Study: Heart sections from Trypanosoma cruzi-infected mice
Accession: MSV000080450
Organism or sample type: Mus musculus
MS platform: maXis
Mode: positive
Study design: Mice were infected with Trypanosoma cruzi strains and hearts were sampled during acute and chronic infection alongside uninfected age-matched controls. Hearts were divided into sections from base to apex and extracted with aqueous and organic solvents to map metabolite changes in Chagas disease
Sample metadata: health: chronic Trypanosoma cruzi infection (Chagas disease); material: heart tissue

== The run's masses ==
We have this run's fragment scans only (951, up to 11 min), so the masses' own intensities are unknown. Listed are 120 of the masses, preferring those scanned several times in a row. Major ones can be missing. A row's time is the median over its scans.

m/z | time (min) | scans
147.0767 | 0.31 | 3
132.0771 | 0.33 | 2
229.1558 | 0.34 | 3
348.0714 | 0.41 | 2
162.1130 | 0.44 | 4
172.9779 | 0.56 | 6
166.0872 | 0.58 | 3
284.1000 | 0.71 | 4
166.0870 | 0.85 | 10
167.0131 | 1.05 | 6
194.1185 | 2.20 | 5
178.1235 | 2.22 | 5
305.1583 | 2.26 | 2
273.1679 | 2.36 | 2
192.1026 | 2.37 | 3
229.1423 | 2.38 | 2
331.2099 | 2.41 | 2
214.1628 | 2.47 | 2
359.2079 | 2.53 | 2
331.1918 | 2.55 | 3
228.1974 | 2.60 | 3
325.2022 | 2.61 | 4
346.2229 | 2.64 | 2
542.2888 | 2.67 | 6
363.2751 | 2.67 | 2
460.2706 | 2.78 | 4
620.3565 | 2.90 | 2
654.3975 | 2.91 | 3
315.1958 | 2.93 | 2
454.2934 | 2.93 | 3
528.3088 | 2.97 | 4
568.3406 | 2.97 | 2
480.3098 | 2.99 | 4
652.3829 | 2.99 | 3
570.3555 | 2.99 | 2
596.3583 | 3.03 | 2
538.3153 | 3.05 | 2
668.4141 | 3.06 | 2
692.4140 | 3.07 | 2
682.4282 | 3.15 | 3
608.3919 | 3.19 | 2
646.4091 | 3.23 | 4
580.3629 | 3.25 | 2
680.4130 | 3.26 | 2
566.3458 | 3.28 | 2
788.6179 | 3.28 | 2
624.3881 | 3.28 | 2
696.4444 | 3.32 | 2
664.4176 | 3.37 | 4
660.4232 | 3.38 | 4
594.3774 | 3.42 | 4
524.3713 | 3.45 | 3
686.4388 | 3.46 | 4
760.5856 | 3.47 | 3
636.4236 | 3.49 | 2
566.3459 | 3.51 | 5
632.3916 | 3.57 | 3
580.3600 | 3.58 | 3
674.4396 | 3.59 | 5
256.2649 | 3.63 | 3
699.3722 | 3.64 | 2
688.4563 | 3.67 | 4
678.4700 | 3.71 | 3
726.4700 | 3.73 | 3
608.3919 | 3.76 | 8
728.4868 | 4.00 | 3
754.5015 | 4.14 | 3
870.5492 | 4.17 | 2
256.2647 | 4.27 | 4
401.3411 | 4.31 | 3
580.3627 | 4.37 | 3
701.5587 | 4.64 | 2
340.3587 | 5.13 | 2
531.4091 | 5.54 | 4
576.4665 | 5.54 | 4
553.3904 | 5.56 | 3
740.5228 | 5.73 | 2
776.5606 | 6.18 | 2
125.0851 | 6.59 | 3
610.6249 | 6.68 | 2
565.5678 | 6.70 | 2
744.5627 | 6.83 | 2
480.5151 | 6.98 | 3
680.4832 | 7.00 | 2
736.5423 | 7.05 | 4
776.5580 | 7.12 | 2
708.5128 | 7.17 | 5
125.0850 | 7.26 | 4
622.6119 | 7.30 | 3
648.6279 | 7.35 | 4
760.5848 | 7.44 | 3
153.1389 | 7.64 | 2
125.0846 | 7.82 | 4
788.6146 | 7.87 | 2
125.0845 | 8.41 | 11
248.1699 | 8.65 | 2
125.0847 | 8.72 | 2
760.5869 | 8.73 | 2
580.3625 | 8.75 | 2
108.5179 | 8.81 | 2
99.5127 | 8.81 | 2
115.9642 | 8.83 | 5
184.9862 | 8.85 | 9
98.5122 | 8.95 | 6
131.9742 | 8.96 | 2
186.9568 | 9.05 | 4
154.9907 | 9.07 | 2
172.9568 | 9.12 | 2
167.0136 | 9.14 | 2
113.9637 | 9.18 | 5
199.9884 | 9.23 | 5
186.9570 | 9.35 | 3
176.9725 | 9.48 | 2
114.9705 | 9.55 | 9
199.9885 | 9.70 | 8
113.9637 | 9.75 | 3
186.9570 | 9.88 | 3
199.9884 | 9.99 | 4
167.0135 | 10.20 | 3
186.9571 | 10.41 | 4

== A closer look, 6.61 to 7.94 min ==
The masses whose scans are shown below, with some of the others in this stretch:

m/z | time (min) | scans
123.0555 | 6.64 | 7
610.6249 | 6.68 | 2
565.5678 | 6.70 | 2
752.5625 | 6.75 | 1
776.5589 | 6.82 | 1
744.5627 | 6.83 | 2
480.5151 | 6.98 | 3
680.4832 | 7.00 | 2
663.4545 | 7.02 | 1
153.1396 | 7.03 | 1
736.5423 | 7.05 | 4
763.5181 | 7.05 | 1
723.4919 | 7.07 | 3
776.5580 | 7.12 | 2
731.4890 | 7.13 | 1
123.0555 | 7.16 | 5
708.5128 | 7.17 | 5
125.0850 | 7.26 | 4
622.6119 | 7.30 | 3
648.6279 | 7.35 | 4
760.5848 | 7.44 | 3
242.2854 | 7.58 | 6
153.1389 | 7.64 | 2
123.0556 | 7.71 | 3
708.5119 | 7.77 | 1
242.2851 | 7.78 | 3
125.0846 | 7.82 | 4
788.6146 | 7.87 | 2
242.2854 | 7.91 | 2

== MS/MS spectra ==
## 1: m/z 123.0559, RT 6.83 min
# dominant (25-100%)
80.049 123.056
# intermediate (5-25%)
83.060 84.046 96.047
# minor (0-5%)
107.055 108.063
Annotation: Ion C6H7N2O+, likely [M+H]+ of C6H6N2O; structure open.
Ranked candidates for C6H6N2O [M+H]+: Nicotinamide, NC(=O)c1cccnc1 (0.10); Isonicotinamide, NC(=O)c1ccncc1 (0.07); something else (0.83)
Peak formulas, by exact mass: 80.049 C5H6N+ (loss of HNCO); 84.046 C4H6NO+ (loss of C2HN); 123.056 C6H7N2O+ (precursor)

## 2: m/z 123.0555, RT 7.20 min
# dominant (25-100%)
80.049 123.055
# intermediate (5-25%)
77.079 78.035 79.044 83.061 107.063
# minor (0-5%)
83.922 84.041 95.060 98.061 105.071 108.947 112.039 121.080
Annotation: Ion C6H7N2O+, likely [M+H]+ of C6H6N2O; structure open. Likely class: Pyridines and derivatives.
Ranked candidates for C6H6N2O [M+H]+: Nicotinamide, NC(=O)c1cccnc1 (0.39); Isonicotinamide, NC(=O)c1ccncc1 (0.07); something else (0.54)
Peak formulas, by exact mass: 78.035 C5H4N+ (loss of CH3NO); 80.049 C5H6N+ (loss of HNCO); 95.060 C5H7N2+ (loss of CO); 123.055 C6H7N2O+ (precursor)

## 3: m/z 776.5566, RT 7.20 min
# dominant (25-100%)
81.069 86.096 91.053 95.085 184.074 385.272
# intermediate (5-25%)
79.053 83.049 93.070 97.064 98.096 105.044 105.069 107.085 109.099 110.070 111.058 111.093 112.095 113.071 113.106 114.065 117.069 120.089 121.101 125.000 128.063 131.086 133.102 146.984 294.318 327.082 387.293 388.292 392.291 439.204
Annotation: The ion is C45H79NO7P+. Likely class: Glycerophospholipids.
Peak formulas, by exact mass: 79.053 C6H7+; 81.069 C6H9+; 83.049 C5H7O+; 86.096 C5H12N+; 91.053 C7H7+; 93.070 C7H9+; 95.085 C7H11+; 97.064 C6H9O+; 98.096 C6H12N+; 105.069 C8H9+; 107.085 C8H11+; 117.069 C9H9+; 121.101 C9H13+; 131.086 C10H11+; 133.102 C10H13+; 146.984 C4H4O4P+

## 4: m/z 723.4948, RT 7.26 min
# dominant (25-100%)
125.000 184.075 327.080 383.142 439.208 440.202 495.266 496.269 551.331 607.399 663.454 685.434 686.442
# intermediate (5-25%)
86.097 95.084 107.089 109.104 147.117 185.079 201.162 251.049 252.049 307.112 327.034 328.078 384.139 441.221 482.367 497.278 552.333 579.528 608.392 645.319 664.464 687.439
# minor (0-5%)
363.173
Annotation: Tentatively the lipid PC 29:1;O2 (C37H72NO10P, [M+H]+). What was isolated is the M+1 isotope of that ion.

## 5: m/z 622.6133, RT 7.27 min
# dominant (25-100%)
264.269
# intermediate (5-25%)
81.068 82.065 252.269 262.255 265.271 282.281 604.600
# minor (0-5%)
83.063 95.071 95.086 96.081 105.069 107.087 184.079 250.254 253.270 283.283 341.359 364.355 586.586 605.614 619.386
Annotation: Fragments are those of a ceramide. Mass fits Cer 18:1;O2/22:0, C40H79NO3, as [M+H]+.
Peak formulas, by exact mass: 82.065 C5H8N+; 96.081 C6H10N+; 252.269 C17H34N+; 262.255 C18H32N+; 264.269 C18H34N+; 282.281 C18H36NO+; 604.600 C40H78NO2+ (loss of H2O)

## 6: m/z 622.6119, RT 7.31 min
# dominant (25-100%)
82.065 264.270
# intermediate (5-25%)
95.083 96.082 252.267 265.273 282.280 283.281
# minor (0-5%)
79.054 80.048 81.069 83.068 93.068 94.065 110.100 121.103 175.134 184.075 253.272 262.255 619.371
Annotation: The fragments point to ceramide: Cer 18:1;O2/22:0, C40H79NO3, [M+H]+.
Peak formulas, by exact mass: 82.065 C5H8N+; 252.267 C17H34N+; 264.270 C18H34N+; 282.280 C18H36NO+

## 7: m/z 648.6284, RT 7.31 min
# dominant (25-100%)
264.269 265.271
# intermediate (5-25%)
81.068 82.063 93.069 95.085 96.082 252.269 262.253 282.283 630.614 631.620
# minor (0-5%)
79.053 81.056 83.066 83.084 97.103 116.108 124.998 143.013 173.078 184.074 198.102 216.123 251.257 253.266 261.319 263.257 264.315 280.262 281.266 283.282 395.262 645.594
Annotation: Ion C42H82NO3+, likely [M+H]+ of C42H81NO3; structure open.
Peak formulas, by exact mass: 93.069 C7H9+; 95.085 C7H11+; 252.269 C17H34N+; 262.253 C18H32N+; 264.269 C18H34N+; 630.614 C42H80NO2+ (loss of H2O)

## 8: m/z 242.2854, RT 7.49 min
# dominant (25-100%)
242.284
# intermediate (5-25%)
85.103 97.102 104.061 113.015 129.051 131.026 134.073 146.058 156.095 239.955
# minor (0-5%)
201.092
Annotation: The ion is C16H36N+. This scan alone may not settle the call.

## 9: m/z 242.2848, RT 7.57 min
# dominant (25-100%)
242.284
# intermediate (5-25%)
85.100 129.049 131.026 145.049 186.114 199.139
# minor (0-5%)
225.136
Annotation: Tentative composition C16H36N+.

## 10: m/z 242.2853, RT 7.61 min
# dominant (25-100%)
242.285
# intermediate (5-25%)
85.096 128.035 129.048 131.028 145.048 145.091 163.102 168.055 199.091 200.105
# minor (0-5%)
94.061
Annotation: The ion is C16H36N+. This scan alone may not settle the call.

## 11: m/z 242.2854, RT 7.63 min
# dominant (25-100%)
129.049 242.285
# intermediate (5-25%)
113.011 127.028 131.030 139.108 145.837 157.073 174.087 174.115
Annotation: Tentative composition C16H36N+. This scan alone may not settle the call.

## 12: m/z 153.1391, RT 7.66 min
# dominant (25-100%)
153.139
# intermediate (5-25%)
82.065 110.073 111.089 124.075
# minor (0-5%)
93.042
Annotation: Tentative composition C9H17N2+. This scan alone may not settle the call.

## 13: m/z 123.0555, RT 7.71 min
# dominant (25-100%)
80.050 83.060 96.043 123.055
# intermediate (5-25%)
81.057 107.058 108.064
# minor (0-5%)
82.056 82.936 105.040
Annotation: [M+H]+ of C6H6N2O, probably Nicotinamide, NC(=O)c1cccnc1. This scan alone may not settle the call.
Ranked candidates for C6H6N2O [M+H]+: Nicotinamide, NC(=O)c1cccnc1 (0.83); something else (0.17)
Peak formulas, by exact mass: 80.050 C5H6N+ (loss of HNCO); 96.043 C5H6NO+ (loss of HCN); 123.055 C6H7N2O+ (precursor)

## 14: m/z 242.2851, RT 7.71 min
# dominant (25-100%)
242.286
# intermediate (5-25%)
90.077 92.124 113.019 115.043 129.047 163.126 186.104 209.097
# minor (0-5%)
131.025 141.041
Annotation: Tentative composition C16H36N+. This scan alone may not settle the call.

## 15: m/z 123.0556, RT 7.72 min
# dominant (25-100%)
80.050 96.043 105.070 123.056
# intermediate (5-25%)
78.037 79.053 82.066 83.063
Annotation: Tentatively Nicotinamide, NC(=O)c1cccnc1 (C6H6N2O, [M+H]+). This scan alone may not settle the call.
Ranked candidates for C6H6N2O [M+H]+: Nicotinamide, NC(=O)c1cccnc1 (0.57); 2H-pyrrolo[1,2-e][1,2,5]oxadiazine, C1=Cn2cccc2ON1 (0.04); Isonicotinamide, NC(=O)c1ccncc1 (0.04); something else (0.35)
Peak formulas, by exact mass: 80.050 C5H6N+ (loss of HNCO); 96.043 C5H6NO+ (loss of HCN); 123.056 C6H7N2O+ (precursor)

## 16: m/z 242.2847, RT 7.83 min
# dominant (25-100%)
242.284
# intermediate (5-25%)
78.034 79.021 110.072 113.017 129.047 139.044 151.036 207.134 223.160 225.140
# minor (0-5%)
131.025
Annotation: Tentative composition C16H36N+.

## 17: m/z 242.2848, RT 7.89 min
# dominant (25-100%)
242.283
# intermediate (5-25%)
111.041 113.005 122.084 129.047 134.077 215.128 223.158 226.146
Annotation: Tentative composition C16H36N+.

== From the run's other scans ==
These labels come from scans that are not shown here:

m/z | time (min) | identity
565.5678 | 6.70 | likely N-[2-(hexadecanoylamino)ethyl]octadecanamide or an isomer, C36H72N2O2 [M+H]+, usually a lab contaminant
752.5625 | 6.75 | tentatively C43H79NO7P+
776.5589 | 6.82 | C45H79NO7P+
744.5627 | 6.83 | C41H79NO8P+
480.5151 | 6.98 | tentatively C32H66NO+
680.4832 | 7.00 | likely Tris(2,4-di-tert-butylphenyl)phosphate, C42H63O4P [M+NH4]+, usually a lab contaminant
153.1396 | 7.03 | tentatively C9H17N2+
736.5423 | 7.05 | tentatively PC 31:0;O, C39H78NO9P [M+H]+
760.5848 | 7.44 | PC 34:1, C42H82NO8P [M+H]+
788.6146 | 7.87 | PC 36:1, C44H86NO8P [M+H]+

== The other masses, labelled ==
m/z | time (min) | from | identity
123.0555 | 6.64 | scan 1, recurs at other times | probably C6H6N2O [M+H]+ (perhaps background, or a peak's tail)
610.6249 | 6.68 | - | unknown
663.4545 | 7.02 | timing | probably [M+H]+ of the molecule that gives 680.4832 (likely Tris(2,4-di-tert-butylphenyl)phosphate), usually a lab contaminant
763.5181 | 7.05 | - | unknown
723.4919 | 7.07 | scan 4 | perhaps an isotope peak of C37H73NO10P+
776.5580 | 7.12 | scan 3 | C45H79NO7P+
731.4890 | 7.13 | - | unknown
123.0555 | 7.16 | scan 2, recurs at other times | probably C6H6N2O [M+H]+ (perhaps background, or a peak's tail)
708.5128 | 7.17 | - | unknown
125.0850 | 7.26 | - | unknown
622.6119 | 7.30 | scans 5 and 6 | Cer 18:1;O2/22:0, C40H79NO3 [M+H]+
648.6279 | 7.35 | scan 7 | probably C42H81NO3 [M+H]+
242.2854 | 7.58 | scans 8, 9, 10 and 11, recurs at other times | probably C16H36N+ (perhaps background, or a peak's tail)
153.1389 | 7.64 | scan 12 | tentatively C9H17N2+
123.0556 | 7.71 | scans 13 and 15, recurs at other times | likely Nicotinamide, C6H6N2O [M+H]+ (perhaps background, or a peak's tail)
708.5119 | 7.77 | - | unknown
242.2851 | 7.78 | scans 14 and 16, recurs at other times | tentatively C16H36N+ (perhaps background, or a peak's tail)
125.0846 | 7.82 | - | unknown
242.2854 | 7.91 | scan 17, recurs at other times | tentatively C16H36N+ (perhaps background, or a peak's tail)

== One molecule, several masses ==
- At 7.00 min, 2 masses probably come from one molecule, likely Tris(2,4-di-tert-butylphenyl)phosphate (C42H63O4P), usually a lab contaminant: 680.4832 [M+NH4]+ and 663.4545 [M+H]+.